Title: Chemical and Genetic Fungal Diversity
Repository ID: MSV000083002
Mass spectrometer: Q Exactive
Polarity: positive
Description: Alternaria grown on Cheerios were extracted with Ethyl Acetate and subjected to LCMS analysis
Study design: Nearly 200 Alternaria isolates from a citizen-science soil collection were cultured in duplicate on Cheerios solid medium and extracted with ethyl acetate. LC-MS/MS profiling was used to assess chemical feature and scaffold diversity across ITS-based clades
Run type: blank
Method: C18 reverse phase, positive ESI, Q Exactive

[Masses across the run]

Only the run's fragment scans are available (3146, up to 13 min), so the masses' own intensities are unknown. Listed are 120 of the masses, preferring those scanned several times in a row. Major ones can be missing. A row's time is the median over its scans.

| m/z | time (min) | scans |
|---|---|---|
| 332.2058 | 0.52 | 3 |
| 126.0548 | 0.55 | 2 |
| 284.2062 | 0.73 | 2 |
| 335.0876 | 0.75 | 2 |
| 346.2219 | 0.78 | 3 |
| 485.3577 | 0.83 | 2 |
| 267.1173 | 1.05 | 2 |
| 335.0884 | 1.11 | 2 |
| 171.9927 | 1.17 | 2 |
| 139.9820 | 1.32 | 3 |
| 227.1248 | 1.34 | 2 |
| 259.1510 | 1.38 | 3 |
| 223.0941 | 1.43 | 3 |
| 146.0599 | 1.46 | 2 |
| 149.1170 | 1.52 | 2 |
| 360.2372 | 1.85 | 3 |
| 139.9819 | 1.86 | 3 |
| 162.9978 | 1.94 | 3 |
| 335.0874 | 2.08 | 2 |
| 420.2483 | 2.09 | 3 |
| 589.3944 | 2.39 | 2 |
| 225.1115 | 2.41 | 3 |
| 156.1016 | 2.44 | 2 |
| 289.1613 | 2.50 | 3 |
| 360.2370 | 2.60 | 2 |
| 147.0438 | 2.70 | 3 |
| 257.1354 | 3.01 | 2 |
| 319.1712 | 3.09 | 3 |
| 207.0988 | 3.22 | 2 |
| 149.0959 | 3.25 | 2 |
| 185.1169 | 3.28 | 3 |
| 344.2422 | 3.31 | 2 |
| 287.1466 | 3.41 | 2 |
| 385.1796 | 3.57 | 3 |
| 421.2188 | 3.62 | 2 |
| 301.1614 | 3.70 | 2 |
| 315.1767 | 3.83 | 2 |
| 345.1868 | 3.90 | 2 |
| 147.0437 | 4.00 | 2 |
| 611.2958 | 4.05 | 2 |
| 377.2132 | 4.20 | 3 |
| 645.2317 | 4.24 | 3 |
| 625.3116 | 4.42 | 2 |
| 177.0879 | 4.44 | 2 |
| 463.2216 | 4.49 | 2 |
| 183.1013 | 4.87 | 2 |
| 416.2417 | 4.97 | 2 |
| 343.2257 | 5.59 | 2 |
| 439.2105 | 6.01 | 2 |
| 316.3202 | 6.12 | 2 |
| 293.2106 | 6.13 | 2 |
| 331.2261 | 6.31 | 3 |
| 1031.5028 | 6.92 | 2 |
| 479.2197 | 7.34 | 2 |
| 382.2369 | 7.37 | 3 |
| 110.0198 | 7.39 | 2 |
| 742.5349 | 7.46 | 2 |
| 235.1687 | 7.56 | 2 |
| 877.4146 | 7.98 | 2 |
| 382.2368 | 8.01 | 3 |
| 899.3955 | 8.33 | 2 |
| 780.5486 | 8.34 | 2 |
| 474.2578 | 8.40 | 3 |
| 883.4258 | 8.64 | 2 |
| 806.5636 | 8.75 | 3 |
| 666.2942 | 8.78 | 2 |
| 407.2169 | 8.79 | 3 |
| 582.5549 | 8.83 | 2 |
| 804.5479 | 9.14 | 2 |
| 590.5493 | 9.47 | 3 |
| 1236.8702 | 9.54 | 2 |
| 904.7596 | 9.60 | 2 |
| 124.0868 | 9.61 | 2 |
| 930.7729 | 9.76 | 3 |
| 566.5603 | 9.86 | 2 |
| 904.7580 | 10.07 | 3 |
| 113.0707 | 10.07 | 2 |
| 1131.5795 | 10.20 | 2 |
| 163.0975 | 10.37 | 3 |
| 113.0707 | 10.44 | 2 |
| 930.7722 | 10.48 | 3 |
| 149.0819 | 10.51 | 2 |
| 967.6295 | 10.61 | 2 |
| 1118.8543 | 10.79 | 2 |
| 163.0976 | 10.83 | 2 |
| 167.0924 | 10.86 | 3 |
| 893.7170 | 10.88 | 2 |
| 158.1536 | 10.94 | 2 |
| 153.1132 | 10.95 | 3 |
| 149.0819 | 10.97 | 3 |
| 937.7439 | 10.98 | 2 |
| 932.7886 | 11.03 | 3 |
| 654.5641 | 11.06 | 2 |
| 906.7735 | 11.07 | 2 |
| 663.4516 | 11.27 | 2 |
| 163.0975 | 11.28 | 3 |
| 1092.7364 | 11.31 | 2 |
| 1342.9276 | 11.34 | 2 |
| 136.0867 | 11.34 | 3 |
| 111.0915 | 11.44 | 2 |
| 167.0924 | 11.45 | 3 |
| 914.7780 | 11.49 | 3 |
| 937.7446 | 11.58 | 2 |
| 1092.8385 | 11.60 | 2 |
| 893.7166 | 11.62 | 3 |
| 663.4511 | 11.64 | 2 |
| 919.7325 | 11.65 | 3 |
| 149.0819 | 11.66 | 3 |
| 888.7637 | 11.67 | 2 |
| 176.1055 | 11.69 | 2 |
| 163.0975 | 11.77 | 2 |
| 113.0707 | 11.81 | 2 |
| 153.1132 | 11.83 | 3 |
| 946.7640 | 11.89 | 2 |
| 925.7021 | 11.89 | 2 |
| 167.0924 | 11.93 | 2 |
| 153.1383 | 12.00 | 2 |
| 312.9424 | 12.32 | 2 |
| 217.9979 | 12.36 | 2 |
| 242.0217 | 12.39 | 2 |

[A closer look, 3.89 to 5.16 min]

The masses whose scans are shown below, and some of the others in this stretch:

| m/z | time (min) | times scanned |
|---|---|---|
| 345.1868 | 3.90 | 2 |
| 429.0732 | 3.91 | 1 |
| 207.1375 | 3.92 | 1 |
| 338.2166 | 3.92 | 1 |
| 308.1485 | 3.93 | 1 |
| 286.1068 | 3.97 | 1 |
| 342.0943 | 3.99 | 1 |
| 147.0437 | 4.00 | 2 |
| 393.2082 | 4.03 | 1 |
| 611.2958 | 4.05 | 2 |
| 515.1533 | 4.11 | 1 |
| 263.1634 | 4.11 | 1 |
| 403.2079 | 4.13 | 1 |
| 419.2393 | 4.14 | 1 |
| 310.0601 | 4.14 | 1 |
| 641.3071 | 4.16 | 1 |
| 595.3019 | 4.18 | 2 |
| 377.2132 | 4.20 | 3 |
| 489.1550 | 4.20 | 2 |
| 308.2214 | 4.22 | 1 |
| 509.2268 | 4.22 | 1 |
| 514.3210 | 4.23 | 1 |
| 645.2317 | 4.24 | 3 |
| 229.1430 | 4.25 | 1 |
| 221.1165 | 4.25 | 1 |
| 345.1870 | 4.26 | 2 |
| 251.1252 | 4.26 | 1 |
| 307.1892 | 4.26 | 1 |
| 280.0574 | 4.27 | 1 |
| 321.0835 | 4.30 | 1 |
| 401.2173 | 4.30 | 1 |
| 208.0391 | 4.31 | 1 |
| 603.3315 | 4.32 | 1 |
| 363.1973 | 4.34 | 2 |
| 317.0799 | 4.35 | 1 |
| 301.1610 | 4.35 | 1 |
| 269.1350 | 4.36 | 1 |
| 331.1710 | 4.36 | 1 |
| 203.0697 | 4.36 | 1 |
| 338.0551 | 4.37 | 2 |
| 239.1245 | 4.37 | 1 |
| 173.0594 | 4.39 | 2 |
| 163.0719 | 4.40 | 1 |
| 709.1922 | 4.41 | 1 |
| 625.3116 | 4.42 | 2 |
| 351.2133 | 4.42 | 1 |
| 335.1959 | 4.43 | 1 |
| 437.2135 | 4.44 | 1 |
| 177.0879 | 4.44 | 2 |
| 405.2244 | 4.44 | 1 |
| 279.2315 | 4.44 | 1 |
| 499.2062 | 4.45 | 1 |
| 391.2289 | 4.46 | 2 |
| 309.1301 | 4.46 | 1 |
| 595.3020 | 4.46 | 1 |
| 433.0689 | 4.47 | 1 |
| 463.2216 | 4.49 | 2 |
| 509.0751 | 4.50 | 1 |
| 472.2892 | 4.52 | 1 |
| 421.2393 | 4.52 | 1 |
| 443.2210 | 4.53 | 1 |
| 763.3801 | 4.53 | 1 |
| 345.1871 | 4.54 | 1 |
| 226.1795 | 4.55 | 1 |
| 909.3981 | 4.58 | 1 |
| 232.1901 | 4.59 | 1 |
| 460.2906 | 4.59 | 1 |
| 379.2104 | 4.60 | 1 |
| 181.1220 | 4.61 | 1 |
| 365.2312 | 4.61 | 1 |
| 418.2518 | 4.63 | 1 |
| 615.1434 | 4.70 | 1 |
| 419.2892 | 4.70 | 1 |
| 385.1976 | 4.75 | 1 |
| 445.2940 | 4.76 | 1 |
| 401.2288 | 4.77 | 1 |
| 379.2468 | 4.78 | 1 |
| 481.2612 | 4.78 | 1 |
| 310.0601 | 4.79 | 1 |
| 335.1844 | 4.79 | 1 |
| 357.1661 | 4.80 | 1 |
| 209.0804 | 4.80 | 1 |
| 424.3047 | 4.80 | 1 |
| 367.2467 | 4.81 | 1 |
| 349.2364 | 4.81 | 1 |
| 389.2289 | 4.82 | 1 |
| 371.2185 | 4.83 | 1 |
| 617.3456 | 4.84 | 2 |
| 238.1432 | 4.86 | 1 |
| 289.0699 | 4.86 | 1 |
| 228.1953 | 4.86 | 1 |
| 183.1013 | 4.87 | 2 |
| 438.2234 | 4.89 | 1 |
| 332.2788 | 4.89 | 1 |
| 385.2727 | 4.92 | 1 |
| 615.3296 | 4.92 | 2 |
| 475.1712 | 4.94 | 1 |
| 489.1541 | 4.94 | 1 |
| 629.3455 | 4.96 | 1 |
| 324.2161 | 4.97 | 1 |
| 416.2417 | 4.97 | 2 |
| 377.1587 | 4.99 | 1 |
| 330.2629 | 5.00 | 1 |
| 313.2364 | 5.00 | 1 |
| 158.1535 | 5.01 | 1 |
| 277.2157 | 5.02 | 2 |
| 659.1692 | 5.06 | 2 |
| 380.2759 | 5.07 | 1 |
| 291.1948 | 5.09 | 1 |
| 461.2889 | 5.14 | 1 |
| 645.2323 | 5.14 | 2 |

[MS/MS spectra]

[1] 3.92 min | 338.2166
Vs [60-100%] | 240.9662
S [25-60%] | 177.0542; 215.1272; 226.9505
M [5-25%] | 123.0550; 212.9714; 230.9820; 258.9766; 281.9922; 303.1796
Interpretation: Neutral losses: H2O + NH3 to 303.1796. Small ions: 123.0550 C6H7N2O+. No confident formula. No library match.

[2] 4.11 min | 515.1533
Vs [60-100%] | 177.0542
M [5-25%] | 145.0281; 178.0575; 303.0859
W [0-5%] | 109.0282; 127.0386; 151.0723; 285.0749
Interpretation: Ion C26H27O11+, likely [M+H]+ of C26H26O11; structure open. Confidence 0.71. Class: Cinnamic acids and derivatives.
Candidates for C26H28O12 [M+H-H2O]+, with the chance of each: COc1cc(C=CC(=O)OC2C(O)C(O)C(O)C(OC(=O)C=Cc3ccc(O)c(OC)c3)C2O)ccc1O: 0.09; COc1cc(C=CC(=O)OC2C(O)C(O)C(OC(=O)C=Cc3ccc(O)c(OC)c3)C(O)C2O)ccc1O: 0.06; none of these: 0.85
Peaks: 109.0282 C6H5O2+; 145.0281 C9H5O2+; 177.0542 C10H9O3+; 303.0859 C16H15O6+

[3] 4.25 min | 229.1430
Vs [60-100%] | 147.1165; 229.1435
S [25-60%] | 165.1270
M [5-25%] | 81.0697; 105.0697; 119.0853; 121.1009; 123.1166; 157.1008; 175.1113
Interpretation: Tentative: FA 12:2;O2 (C12H20O4, [M+H]+).
Peaks: 81.0697 C6H9+; 105.0697 C8H9+; 119.0853 C9H11+; 121.1009 C9H13+; 123.1166 C9H15+; 147.1165 C11H15+; 157.1008 C12H13+; 165.1270 C11H17O+ (CH2O2 + H2O lost); 175.1113 C12H15O+ (3 H2O lost); 229.1435 C12H21O4+ precursor

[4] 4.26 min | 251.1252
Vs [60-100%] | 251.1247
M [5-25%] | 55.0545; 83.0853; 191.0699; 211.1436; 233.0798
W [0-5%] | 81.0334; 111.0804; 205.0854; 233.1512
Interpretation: Elutes with scan 3, and together they fit one molecule, C12H20O4, as [M+H]+ there and [M+Na]+ here. Going by this scan only: Small ions: 111.0804 C7H11O+, 83.0853 C6H11+, 81.0334 C5H5O+, 55.0545 C4H7+. No confident formula. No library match.

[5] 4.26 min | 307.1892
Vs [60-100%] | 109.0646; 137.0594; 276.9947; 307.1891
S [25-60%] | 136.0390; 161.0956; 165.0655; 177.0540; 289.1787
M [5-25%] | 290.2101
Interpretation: Ion formula probably C18H27O4+. Confidence 0.63.
Peaks: 109.0646 C7H9O+; 137.0594 C8H9O2+; 161.0956 C11H13O+; 177.0540 C10H9O3+; 289.1787 C18H25O3+ (H2O lost); 307.1891 C18H27O4+ precursor

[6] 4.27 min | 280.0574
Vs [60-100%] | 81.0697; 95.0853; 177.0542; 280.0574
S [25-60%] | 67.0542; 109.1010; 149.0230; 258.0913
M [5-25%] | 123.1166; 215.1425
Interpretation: Composition C14H11NNaO4+; not identified further. Another ion of the same compound would help confirm this.

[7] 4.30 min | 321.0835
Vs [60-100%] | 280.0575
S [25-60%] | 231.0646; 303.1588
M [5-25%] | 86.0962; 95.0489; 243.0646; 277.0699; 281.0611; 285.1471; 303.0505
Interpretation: Small ions: 95.0489 C6H7O+, 86.0962 C5H12N+. Candidate ion formulas, none certain: C11H18N2O7P+ 0.25. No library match.

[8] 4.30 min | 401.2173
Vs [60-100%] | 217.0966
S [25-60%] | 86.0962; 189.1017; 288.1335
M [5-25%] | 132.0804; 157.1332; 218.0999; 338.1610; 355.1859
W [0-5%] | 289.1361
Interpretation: Tentatively CC(C)CC1NC(=O)C(C)NC(=O)CNC(=O)C(=Cc2ccccc2)N(C)C1=O or a related isomer (C21H28N4O4, [M+H]+). Confidence 0.51. Class: Carboxylic acids and derivatives.
Candidates for C21H28N4O4 [M+H]+, with the chance of each: CC(C)CC1NC(=O)C(C)NC(=O)CNC(=O)C(=Cc2ccccc2)N(C)C1=O: 0.22; CCC(C)C1NC(=O)C(C)NC(=O)CNC(=O)C(=Cc2ccccc2)N(C)C1=O (in silico): 0.03; none of these: 0.75
Peaks: 86.0962 C5H12N+; 132.0804 C9H10N+; 157.1332 C8H17N2O+; 189.1017 C11H13N2O+; 217.0966 C12H13N2O2+; 288.1335 C15H18N3O3+; 338.1610 C20H22N2O3+•

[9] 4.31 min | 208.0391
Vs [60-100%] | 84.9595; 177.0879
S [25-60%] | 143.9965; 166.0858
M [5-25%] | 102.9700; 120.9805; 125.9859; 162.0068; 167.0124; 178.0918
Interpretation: No confident formula. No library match.

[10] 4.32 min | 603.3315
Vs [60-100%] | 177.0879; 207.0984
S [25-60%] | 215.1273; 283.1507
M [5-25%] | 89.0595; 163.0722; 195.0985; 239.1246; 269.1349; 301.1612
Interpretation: Small ions: 89.0595 C4H9O2+. No confident formula. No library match.

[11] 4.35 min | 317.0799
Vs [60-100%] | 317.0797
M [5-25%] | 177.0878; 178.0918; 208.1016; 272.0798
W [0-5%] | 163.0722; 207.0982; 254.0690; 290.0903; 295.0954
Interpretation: Ion formula probably C20H13O4+. Another ion of the same compound would help confirm this.

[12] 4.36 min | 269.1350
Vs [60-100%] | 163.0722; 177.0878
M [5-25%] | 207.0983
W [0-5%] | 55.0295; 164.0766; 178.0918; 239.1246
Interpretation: Candidate ion formulas, none certain: C12H22NaO5+ 0.09. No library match.

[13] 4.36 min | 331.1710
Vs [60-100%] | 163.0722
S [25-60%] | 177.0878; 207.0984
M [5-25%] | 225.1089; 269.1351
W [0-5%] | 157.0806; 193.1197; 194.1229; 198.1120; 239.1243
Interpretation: Ion formula probably C12H23N6O5+. Confidence 0.78.
Candidates, with the chance of each: COCN(COC)c1nc(NC=O)nc(N(COC)COC)n1 as [M+H]+: 0.08; COCN(CO)c1nc(N(CO)COC)nc(N(CO)COC)n1 as [M+H-H2O]+: 0.06; COCN(CO)c1nc(N(CO)CO)nc(N(COC)COC)n1 as [M+H-H2O]+: 0.03; none of these: 0.83
Peaks: 163.0722 C6H7N6+; 177.0878 C7H9N6+; 225.1089 C8H13N6O2+; 239.1243 C9H15N6O2+ (C3H8O3 lost); 269.1351 C10H17N6O3+ (C2H6O2 lost)

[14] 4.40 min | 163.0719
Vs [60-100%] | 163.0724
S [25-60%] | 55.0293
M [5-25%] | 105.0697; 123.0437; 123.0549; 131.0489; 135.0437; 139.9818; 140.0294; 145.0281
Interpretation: Small ions: 123.0549 C6H7N2O+, 55.0293 C2H3N2+. No confident formula. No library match.

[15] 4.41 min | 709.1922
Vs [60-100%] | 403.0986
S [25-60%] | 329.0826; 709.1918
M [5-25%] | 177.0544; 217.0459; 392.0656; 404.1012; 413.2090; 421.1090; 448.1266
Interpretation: Ion C30H38NaO18+, likely [M+Na]+ of C30H38O18; structure open. Confidence 0.94. Class: Carboxylic acids and derivatives.
Candidates for C30H38O18 [M+Na]+, with the chance of each: COc1cc(C=CC(=O)OCC2OC(COC(C)=O)(OC3OC(COC(C)=O)C(OC(C)=O)C(OC(C)=O)C3O)C(O)C2O)ccc1O (in silico): 0.11; COc1cc(C=CC(=O)OC2C(O)C(CO)OC2(COC(C)=O)OC2OC(COC(C)=O)C(O)C(OC(C)=O)C2OC(C)=O)ccc1O: 0.08; COc1cc(C=CC(=O)OCC2OC(COC(C)=O)(OC3OC(COC(C)=O)C(OC(C)=O)C(O)C3OC(C)=O)C(O)C2O)ccc1O: 0.08; none of these: 0.73
Peaks: 177.0544 C10H9O3+; 217.0459 C10H10NaO4+; 329.0826 C12H18NaO9+; 403.0986 C18H20NaO9+; 421.1090 C18H22NaO10+; 709.1918 C30H38NaO18+ precursor

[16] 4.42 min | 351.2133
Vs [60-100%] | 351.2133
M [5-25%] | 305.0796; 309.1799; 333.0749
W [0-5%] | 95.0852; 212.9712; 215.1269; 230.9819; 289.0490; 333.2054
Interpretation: Ion formula probably C18H32NaO5+. A better scan would help confirm this.

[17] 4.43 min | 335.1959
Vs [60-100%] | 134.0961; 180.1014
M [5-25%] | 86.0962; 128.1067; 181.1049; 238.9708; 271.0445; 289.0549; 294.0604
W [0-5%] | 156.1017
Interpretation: Composition C18H27N2O4+; not identified further. A better scan would help confirm this. Confidence 0.90.
Peaks: 86.0962 C5H12N+; 128.1067 C7H14NO+; 134.0961 C9H12N+; 156.1017 C8H14NO2+; 180.1014 C10H14NO2+

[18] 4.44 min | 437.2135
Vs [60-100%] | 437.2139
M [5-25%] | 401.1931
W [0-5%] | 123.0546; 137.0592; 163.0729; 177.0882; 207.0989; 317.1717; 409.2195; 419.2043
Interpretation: Tentatively Tentoxin, CC(C)CC1NC(=O)C(C)N(C)C(=O)CNC(=O)C(=Cc2ccccc2)N(C)C1=O or a related isomer (C22H30N4O4, [M+Na]+). A better scan would help confirm this. Confidence 0.68.
Peaks: 123.0546 C6H7N2O+; 137.0592 C8H9O2+; 163.0729 C8H12NaO2+; 177.0882 C9H14NaO2+; 207.0989 C10H16NaO3+; 317.1717 C17H26NaO4+; 409.2195 C21H30N4NaO3+ (CO lost); 419.2043 C22H28N4NaO3+ (H2O lost); 437.2139 C22H30N4NaO4+ precursor

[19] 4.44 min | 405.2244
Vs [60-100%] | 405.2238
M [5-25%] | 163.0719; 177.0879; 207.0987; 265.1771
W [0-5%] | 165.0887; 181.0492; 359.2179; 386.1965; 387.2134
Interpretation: Neutral losses: H2O to 387.2134. Candidate ion formulas, none certain: C21H34NaO6+ 0.08. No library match.

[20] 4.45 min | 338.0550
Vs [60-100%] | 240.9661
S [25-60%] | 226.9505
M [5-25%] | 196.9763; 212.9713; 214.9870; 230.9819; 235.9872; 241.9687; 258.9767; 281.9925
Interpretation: Reads as inorganic or metal-containing ion. Confidence 0.80.

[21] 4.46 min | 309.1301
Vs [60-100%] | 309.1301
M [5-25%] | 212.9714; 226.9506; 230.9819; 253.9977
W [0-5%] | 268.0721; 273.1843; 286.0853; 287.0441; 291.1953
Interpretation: Ion formula probably C14H22NaO6+. A better scan would help confirm this.

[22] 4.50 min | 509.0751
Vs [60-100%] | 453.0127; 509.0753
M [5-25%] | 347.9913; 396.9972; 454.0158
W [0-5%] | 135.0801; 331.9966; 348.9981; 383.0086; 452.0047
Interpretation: Neutral losses: C4H8 to 453.0127. Small ions: 135.0801 C9H11O+. No confident formula. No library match.

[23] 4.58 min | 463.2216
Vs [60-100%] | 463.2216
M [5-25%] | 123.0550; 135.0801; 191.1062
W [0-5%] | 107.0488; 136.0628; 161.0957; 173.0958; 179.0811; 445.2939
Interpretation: Ion C27H31N2O5+, likely [M]+ of C27H31N2O5; structure open. Confidence 0.80. Class: Benzene and substituted derivatives.
Candidates for C27H31N2O5 [M]+, with the chance of each: CC(C)(c1ccc(OCC(O)C[n+]2cccc(C(N)=O)c2)cc1)c1ccc(OCC2CO2)cc1 (in silico): 0.13; none of these: 0.87
Peaks: 107.0488 C7H7O+; 123.0550 C6H7N2O+; 135.0801 C9H11O+; 136.0628 C7H8N2O+•; 161.0957 C11H13O+; 173.0958 C12H13O+; 179.0811 C9H11N2O2+; 191.1062 C12H15O2+; 463.2216 C27H31N2O5+ precursor

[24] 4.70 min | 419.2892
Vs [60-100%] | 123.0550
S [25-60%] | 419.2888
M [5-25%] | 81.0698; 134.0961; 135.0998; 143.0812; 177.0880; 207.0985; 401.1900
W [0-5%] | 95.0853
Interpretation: Small ions: 143.0812 C6H11N2O2+, 134.0961 C9H12N+, 123.0550 C6H7N2O+, 81.0698 C6H9+. No confident formula. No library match.

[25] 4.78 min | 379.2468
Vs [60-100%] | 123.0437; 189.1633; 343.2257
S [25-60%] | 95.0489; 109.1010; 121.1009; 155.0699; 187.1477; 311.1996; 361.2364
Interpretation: Composition C22H35O5+; not identified further. Confidence 1.00. Class: Prenol lipids.
Peaks: 95.0489 C6H7O+; 109.1010 C8H13+; 121.1009 C9H13+; 123.0437 C7H7O2+; 155.0699 C8H11O3+; 187.1477 C14H19+; 189.1633 C14H21+; 311.1996 C21H27O2+; 343.2257 C22H31O3+ (2 H2O lost); 361.2364 C22H33O4+ (H2O lost)

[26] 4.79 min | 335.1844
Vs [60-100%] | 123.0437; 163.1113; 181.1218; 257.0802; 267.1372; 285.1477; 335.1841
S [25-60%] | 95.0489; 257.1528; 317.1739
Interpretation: Ion C19H27O5+, likely [M+H]+ of C19H26O5; structure open. Confidence 0.95.
Candidates for C19H26O5 [M+H]+, with the chance of each: Methyl nortricycloalternarate, COC(=O)CCC(C)C1=CCC2(C)OC3=C(CC12)C(=O)CCC3O: 0.06; COC1CCC(=O)C2=C1OC1(C)CC=C(C(C)CCC(=O)O)C1C2 (in silico): 0.04; none of these: 0.90
Peaks: 95.0489 C6H7O+; 123.0437 C7H7O2+; 163.1113 C11H15O+; 181.1218 C11H17O2+; 257.1528 C17H21O2+ (C2H6O3 lost); 267.1372 C18H19O2+; 285.1477 C18H21O3+; 317.1739 C19H25O4+ (H2O lost); 335.1841 C19H27O5+ precursor

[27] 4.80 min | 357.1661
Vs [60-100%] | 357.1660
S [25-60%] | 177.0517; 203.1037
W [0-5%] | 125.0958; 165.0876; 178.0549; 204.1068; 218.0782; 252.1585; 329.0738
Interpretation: Comes out with scan 26, and together they fit one molecule, C19H26O5, as [M+H]+ there and [M+Na]+ here. The ion is then C19H26NaO5+.
Peaks: 177.0517 C8H10NaO3+; 203.1037 C11H16NaO2+; 357.1660 C19H26NaO5+ precursor

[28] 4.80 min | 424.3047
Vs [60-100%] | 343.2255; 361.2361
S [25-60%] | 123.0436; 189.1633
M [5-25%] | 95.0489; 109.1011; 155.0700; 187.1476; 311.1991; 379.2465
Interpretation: Ion C24H42NO5+, likely [M+NH4]+ of C24H38O5; structure open. Confidence 0.96.
Peaks: 95.0489 C6H7O+; 109.1011 C8H13+; 123.0436 C7H7O2+; 155.0700 C8H11O3+; 187.1476 C14H19+; 189.1633 C14H21+; 311.1991 C21H27O2+; 343.2255 C22H31O3+; 361.2361 C22H33O4+; 379.2465 C22H35O5+ (C2H7N lost)

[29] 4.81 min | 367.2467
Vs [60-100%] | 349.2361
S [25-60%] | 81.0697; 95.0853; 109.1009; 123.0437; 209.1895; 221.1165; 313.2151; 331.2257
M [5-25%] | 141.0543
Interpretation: Composition C21H35O5+; not identified further. Confidence 1.00. Class: Prenol lipids.
Peaks: 81.0697 C6H9+; 95.0853 C7H11+; 109.1009 C8H13+; 123.0437 C7H7O2+; 141.0543 C7H9O3+; 209.1895 C14H25O+; 221.1165 C13H17O3+; 313.2151 C21H29O2+ (3 H2O lost); 331.2257 C21H31O3+ (2 H2O lost); 349.2361 C21H33O4+ (H2O lost)

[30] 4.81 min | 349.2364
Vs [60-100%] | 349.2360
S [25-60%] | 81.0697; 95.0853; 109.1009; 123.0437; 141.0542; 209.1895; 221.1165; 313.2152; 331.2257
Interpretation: Composition C21H33O4+; not identified further. Confidence 1.00. Class: Prenol lipids.
Peaks: 81.0697 C6H9+; 95.0853 C7H11+; 109.1009 C8H13+; 123.0437 C7H7O2+; 141.0542 C7H9O3+; 209.1895 C14H25O+; 221.1165 C13H17O3+; 313.2152 C21H29O2+ (2 H2O lost); 331.2257 C21H31O3+ (H2O lost); 349.2360 C21H33O4+ precursor

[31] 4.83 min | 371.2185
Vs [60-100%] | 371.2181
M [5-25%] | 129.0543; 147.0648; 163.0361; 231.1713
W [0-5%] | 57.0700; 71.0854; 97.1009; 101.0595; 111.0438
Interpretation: Ion C21H32NaO4+, likely [M+Na]+ of C21H32O4; structure open. Confidence 0.94.
Peaks: 57.0700 C4H9+; 71.0854 C5H11+; 97.1009 C7H13+; 101.0595 C5H9O2+; 111.0438 C6H7O2+; 129.0543 C6H9O3+; 147.0648 C6H11O4+; 163.0361 C7H8NaO3+; 231.1713 C14H24NaO+; 371.2181 C21H32NaO4+ precursor

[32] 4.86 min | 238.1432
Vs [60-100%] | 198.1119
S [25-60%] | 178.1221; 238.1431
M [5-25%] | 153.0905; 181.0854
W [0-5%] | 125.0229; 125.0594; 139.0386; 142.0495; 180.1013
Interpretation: Composition C13H20NO3+; not identified further. Confidence 1.00.
Peaks: 153.0905 C9H13O2+ (C4H7NO lost); 178.1221 C11H16NO+ (C2H4O2 lost); 181.0854 C10H13O3+ (C3H7N lost); 198.1119 C10H16NO3+ (C3H4 lost); 238.1431 C13H20NO3+ precursor

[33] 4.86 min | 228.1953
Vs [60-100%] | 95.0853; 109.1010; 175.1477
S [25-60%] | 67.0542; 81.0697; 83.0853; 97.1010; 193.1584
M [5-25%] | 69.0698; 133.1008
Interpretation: Composition C13H26NO2+; not identified further. Confidence 1.00.
Peaks: 67.0542 C5H7+; 69.0698 C5H9+; 81.0697 C6H9+; 83.0853 C6H11+; 95.0853 C7H11+; 97.1010 C7H13+; 109.1010 C8H13+; 133.1008 C10H13+; 175.1477 C13H19+ (2 H2O + NH3 lost); 193.1584 C13H21O+ (H2O + NH3 lost)

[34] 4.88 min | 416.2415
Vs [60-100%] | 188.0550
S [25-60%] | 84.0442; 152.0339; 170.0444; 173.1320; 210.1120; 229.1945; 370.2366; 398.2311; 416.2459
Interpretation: Ion C24H34NO5+, likely [M+H]+ of C24H33NO5; structure open. Confidence 0.99.
Peaks: 84.0442 C4H6NO+; 152.0339 C7H6NO3+; 170.0444 C7H8NO4+; 173.1320 C13H17+; 188.0550 C7H10NO5+; 210.1120 C11H16NO3+; 229.1945 C17H25+; 370.2366 C23H32NO3+ (CH2O2 lost); 398.2311 C24H32NO4+ (H2O lost); 416.2459 C24H34NO5+ precursor

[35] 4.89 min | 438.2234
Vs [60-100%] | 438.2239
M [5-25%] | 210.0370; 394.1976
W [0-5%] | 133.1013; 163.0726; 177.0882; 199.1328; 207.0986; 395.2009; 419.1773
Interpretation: Elutes with scan 34, and together they fit one molecule, C24H33NO5, as [M+H]+ there and [M+Na]+ here. So this ion is probably C24H33NNaO5+.
Peaks: 133.1013 C10H13+; 163.0726 C8H12NaO2+; 177.0882 C9H14NaO2+; 199.1328 C11H19O3+; 207.0986 C10H16NaO3+; 210.0370 C7H9NNaO5+; 394.1976 C22H29NNaO4+ (C2H4O lost); 438.2239 C24H33NNaO5+ precursor

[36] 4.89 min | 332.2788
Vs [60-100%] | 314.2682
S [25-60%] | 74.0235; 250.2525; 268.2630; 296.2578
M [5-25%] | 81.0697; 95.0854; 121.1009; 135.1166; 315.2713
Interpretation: Ion C18H38NO4+, likely [M+H]+ of C18H37NO4; structure open. Confidence 1.00. Class: Fatty Acyls.
Candidates for C18H37NO4 [M+H]+, with the chance of each: Simplifungin, CCCCCCC(O)CCCCCCCCC(O)C(N)C(=O)O: 0.10; CCCCCCCCCCCCCC(O)CC(O)C(N)C(=O)O (in silico): 0.03; none of these: 0.87
Peaks: 74.0235 C2H4NO2+; 81.0697 C6H9+; 95.0854 C7H11+; 121.1009 C9H13+; 135.1166 C10H15+; 250.2525 C17H32N+; 268.2630 C17H34NO+ (CH2O2 + H2O lost); 296.2578 C18H34NO2+ (2 H2O lost); 314.2682 C18H36NO3+ (H2O lost)

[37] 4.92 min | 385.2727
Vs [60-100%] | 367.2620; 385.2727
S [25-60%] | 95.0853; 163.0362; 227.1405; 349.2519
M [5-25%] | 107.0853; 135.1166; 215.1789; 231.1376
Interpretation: Composition C25H37O3+; not identified further. Confidence 1.00.
Peaks: 95.0853 C7H11+; 107.0853 C8H11+; 135.1166 C10H15+; 215.1789 C16H23+; 231.1376 C15H19O2+; 349.2519 C25H33O+ (2 H2O lost); 367.2620 C25H35O2+ (H2O lost); 385.2727 C25H37O3+ precursor

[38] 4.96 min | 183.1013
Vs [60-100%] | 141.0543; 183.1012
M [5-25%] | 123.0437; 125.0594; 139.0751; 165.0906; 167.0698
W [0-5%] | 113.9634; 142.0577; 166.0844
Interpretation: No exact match. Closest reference: 2-Methyl-5-(prop-1-en-2-yl)cyclohex-3-enone, C=C(C)C1C=CC(C)C(=O)C1 ([M+H]+ 151.1117), shifted by +31.9898 (+O2). (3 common, 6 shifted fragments) That gives C10H14O3 ([M+H]+). Suggests two more oxygens. Treat the relationship as a lead only.
Peaks: 123.0437 C7H7O2+ (C3H8O lost); 125.0594 C7H9O2+ (C3H6O lost); 139.0751 C8H11O2+ (C2H4O lost); 141.0543 C7H9O3+ (C3H6 lost); 165.0906 C10H13O2+ (H2O lost); 183.1012 C10H15O3+ precursor

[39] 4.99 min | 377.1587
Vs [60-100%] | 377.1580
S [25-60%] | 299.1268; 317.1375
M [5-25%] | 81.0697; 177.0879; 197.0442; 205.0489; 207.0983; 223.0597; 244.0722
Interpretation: Composition C20H25O7+; not identified further. Confidence 0.99.
Peaks: 81.0697 C6H9+; 197.0442 C9H9O5+; 205.0489 C11H9O4+; 223.0597 C11H11O5+; 244.0722 C14H12O4+•; 299.1268 C18H19O4+ (C2H6O3 lost); 317.1375 C18H21O5+ (C2H4O2 lost); 377.1580 C20H25O7+ precursor

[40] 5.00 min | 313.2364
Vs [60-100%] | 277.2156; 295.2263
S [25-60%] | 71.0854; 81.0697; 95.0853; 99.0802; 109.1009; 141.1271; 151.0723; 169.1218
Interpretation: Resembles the [M+H]+ spectrum of FA 18:2;O (m/z 297.2424); the precursor differs by +O. (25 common, 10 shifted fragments) That gives C18H32O4 ([M+H]+). The scaffold is a hypothesis.
Peaks: 71.0854 C5H11+; 81.0697 C6H9+; 95.0853 C7H11+; 99.0802 C6H11O+; 109.1009 C8H13+; 169.1218 C10H17O2+; 277.2156 C18H29O2+ (2 H2O lost); 295.2263 C18H31O3+ (H2O lost)

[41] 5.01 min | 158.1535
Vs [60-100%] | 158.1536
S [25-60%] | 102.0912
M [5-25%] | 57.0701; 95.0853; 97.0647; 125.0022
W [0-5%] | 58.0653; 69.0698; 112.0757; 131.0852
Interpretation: Ion C9H20NO+, likely [M+H]+ of C9H19NO; structure open. Confidence 0.91.
Peaks: 57.0701 C4H9+; 58.0653 C3H8N+; 69.0698 C5H9+ (C4H11NO lost); 95.0853 C7H11+; 102.0912 C5H12NO+ (C4H8 lost); 158.1536 C9H20NO+ precursor

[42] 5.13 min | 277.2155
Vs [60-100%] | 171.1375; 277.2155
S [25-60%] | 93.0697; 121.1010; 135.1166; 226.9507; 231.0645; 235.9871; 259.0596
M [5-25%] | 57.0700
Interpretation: Appears at about the same time as scan 40, and the two masses fit one molecule, C18H32O4, as [M+H]+ there and [M+H-2H2O]+ here. So this ion is probably C18H29O2+.
Peaks: 57.0700 C4H9+; 93.0697 C7H9+; 121.1010 C9H13+; 135.1166 C10H15+; 171.1375 C10H19O2+; 277.2155 C18H29O2+ precursor

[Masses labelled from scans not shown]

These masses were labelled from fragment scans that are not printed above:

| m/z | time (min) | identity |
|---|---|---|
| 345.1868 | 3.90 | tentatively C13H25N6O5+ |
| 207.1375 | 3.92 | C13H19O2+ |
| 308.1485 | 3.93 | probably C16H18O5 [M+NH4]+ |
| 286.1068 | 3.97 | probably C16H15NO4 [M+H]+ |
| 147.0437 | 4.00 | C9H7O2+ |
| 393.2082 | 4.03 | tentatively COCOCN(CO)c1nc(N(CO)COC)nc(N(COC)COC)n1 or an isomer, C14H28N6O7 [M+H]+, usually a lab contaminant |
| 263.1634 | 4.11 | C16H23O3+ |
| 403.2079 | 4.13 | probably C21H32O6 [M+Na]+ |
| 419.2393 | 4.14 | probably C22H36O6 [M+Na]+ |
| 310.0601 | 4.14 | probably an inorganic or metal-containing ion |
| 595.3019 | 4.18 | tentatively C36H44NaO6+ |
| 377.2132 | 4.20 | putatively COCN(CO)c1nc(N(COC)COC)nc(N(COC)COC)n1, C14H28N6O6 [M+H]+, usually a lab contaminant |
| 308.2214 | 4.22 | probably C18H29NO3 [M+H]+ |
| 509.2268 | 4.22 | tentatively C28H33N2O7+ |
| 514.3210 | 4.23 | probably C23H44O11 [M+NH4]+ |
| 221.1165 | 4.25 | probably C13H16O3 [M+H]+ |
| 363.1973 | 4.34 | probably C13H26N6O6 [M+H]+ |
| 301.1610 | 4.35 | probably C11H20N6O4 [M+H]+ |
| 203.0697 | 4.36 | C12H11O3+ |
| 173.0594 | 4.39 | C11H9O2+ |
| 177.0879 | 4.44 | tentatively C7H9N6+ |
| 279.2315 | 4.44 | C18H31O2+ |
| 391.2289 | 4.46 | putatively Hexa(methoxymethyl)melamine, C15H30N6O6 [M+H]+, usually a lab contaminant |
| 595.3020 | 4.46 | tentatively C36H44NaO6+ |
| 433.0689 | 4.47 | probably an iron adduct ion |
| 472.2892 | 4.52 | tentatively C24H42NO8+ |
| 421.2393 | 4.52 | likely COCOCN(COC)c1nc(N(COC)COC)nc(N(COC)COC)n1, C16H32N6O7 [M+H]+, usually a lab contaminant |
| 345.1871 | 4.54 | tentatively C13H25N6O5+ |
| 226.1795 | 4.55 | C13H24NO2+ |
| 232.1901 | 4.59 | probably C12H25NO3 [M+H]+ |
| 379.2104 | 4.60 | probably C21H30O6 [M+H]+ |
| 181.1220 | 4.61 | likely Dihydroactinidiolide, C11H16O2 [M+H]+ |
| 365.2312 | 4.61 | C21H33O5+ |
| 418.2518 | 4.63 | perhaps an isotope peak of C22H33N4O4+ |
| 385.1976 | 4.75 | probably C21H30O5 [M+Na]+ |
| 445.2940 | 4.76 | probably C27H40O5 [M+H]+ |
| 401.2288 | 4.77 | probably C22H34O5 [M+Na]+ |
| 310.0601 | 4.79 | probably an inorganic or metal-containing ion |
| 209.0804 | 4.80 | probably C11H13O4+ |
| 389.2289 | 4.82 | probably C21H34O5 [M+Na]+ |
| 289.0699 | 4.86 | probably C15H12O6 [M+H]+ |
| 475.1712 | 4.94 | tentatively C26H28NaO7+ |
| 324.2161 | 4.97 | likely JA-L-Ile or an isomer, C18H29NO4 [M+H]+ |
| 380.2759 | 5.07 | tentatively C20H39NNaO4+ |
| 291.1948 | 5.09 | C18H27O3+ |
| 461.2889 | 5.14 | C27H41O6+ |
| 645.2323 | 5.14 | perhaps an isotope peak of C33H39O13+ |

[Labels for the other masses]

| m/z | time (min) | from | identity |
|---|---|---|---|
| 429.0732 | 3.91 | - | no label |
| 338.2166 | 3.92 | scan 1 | no label |
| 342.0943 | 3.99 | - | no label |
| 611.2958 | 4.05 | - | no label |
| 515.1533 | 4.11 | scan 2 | probably C26H26O11 [M+H]+ |
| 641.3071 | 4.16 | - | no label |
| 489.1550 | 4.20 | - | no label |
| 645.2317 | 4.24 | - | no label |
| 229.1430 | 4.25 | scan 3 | tentatively FA 12:2;O2 or an isomer, C12H20O4 [M+H]+ |
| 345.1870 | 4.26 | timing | probably [M+H-H2O]+ of the molecule that gives 363.1973 (C13H26N6O6) |
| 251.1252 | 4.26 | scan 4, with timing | probably [M+Na]+ of the molecule that gives 229.1430 (tentatively FA 12:2;O2 or an isomer) |
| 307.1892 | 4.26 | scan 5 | tentatively C18H27O4+ |
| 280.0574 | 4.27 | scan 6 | probably C14H11NNaO4+ |
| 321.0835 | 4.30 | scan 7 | no label |
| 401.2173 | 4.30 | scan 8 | tentatively CC(C)CC1NC(=O)C(C)NC(=O)CNC(=O)C(=Cc2ccccc2)N(C)C1=O or an isomer, C21H28N4O4 [M+H]+ |
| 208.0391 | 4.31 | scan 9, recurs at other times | no label (perhaps background, or a peak's tail) |
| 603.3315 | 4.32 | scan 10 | no label |
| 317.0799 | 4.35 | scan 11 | tentatively C20H13O4+ |
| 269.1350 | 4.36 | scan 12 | no label |
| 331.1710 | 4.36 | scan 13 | tentatively C12H23N6O5+ |
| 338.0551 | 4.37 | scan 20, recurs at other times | probably an inorganic or metal-containing ion (perhaps background, or a peak's tail) |
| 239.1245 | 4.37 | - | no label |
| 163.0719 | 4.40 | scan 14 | no label |
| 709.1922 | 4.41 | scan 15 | probably C30H38O18 [M+Na]+ |
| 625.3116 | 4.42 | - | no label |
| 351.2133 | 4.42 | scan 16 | tentatively C18H32NaO5+ |
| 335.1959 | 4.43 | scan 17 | probably C18H27N2O4+ |
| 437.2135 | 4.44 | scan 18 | tentatively Tentoxin or an isomer, C22H30N4O4 [M+Na]+ |
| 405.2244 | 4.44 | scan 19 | no label |
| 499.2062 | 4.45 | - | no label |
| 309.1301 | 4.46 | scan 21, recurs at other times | tentatively C14H22NaO6+ (perhaps background, or a peak's tail) |
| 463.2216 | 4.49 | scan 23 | probably C27H31N2O5 [M]+ |
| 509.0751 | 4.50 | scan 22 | no label |
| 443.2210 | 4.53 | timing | probably [M+Na]+ of the molecule that gives 421.2393 (likely COCOCN(COC)c1nc(N(COC)COC)nc(N(COC)COC)n1), usually a lab contaminant |
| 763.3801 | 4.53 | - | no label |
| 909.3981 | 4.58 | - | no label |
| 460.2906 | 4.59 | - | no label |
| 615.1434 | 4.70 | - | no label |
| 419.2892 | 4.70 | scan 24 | no label |
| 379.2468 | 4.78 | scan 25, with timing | probably [M+H]+ of the molecule that gives 401.2288 (C22H34O5) |
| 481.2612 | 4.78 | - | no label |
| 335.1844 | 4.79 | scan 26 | probably C19H26O5 [M+H]+ |
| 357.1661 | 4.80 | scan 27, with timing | probably [M+Na]+ of the molecule that gives 335.1844 (C19H26O5) |
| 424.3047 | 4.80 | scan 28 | probably C24H38O5 [M+NH4]+ |
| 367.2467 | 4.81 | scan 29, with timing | probably [M+H]+ of the molecule that gives 389.2289 (C21H34O5) |
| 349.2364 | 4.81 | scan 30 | C21H33O4+ |
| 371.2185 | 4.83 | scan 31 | probably C21H32O4 [M+Na]+ |
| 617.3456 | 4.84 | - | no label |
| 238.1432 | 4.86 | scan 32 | C13H20NO3+ |
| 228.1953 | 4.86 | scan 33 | C13H26NO2+ |
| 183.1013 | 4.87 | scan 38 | probably C10H14O3 [M+H]+ |
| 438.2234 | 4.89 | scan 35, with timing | probably [M+Na]+ of the molecule that gives 416.2417 (C24H33NO5) |
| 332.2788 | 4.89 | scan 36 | probably C18H37NO4 [M+H]+ |
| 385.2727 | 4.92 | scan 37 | C25H37O3+ |
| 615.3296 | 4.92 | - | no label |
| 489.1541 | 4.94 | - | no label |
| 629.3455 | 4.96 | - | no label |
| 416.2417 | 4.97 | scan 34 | probably C24H33NO5 [M+H]+ |
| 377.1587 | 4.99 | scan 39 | C20H25O7+ |
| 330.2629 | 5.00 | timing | probably [M+NH4]+ of the molecule that gives 313.2364 (C18H32O4) |
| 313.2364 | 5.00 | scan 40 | probably C18H32O4 [M+H]+ |
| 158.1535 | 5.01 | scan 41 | probably C9H19NO [M+H]+ |
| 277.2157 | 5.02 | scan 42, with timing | probably [M+H-2H2O]+ of the molecule that gives 313.2364 (C18H32O4) |
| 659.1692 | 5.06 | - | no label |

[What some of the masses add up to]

- At 4.25 min, 2 masses probably come from one molecule, tentatively FA 12:2;O2 or an isomer (C12H20O4): 229.1430 [M+H]+ and 251.1252 [M+Na]+.
- At 4.34 min, 2 masses probably come from one molecule, C13H26N6O6: 363.1973 [M+H]+ and 345.1870 [M+H-H2O]+.
- At 4.52 min, 2 masses probably come from one molecule, likely COCOCN(COC)c1nc(N(COC)COC)nc(N(COC)COC)n1 (C16H32N6O7), usually a lab contaminant: 421.2393 [M+H]+ and 443.2210 [M+Na]+.
- At 4.77 min, 2 masses probably come from one molecule, C22H34O5: 401.2288 [M+Na]+ and 379.2468 [M+H]+.
- At 4.79 min, 2 masses probably come from one molecule, C19H26O5: 335.1844 [M+H]+ and 357.1661 [M+Na]+.
- At 4.82 min, 2 masses probably come from one molecule, C21H34O5: 389.2289 [M+Na]+ and 367.2467 [M+H]+.
- At 4.97 min, 2 masses probably come from one molecule, C24H33NO5: 416.2417 [M+H]+ and 438.2234 [M+Na]+.
- At 5.00 min, 3 masses probably come from one molecule, C18H32O4: 313.2364 [M+H]+, 330.2629 [M+NH4]+ and 277.2157 [M+H-2H2O]+.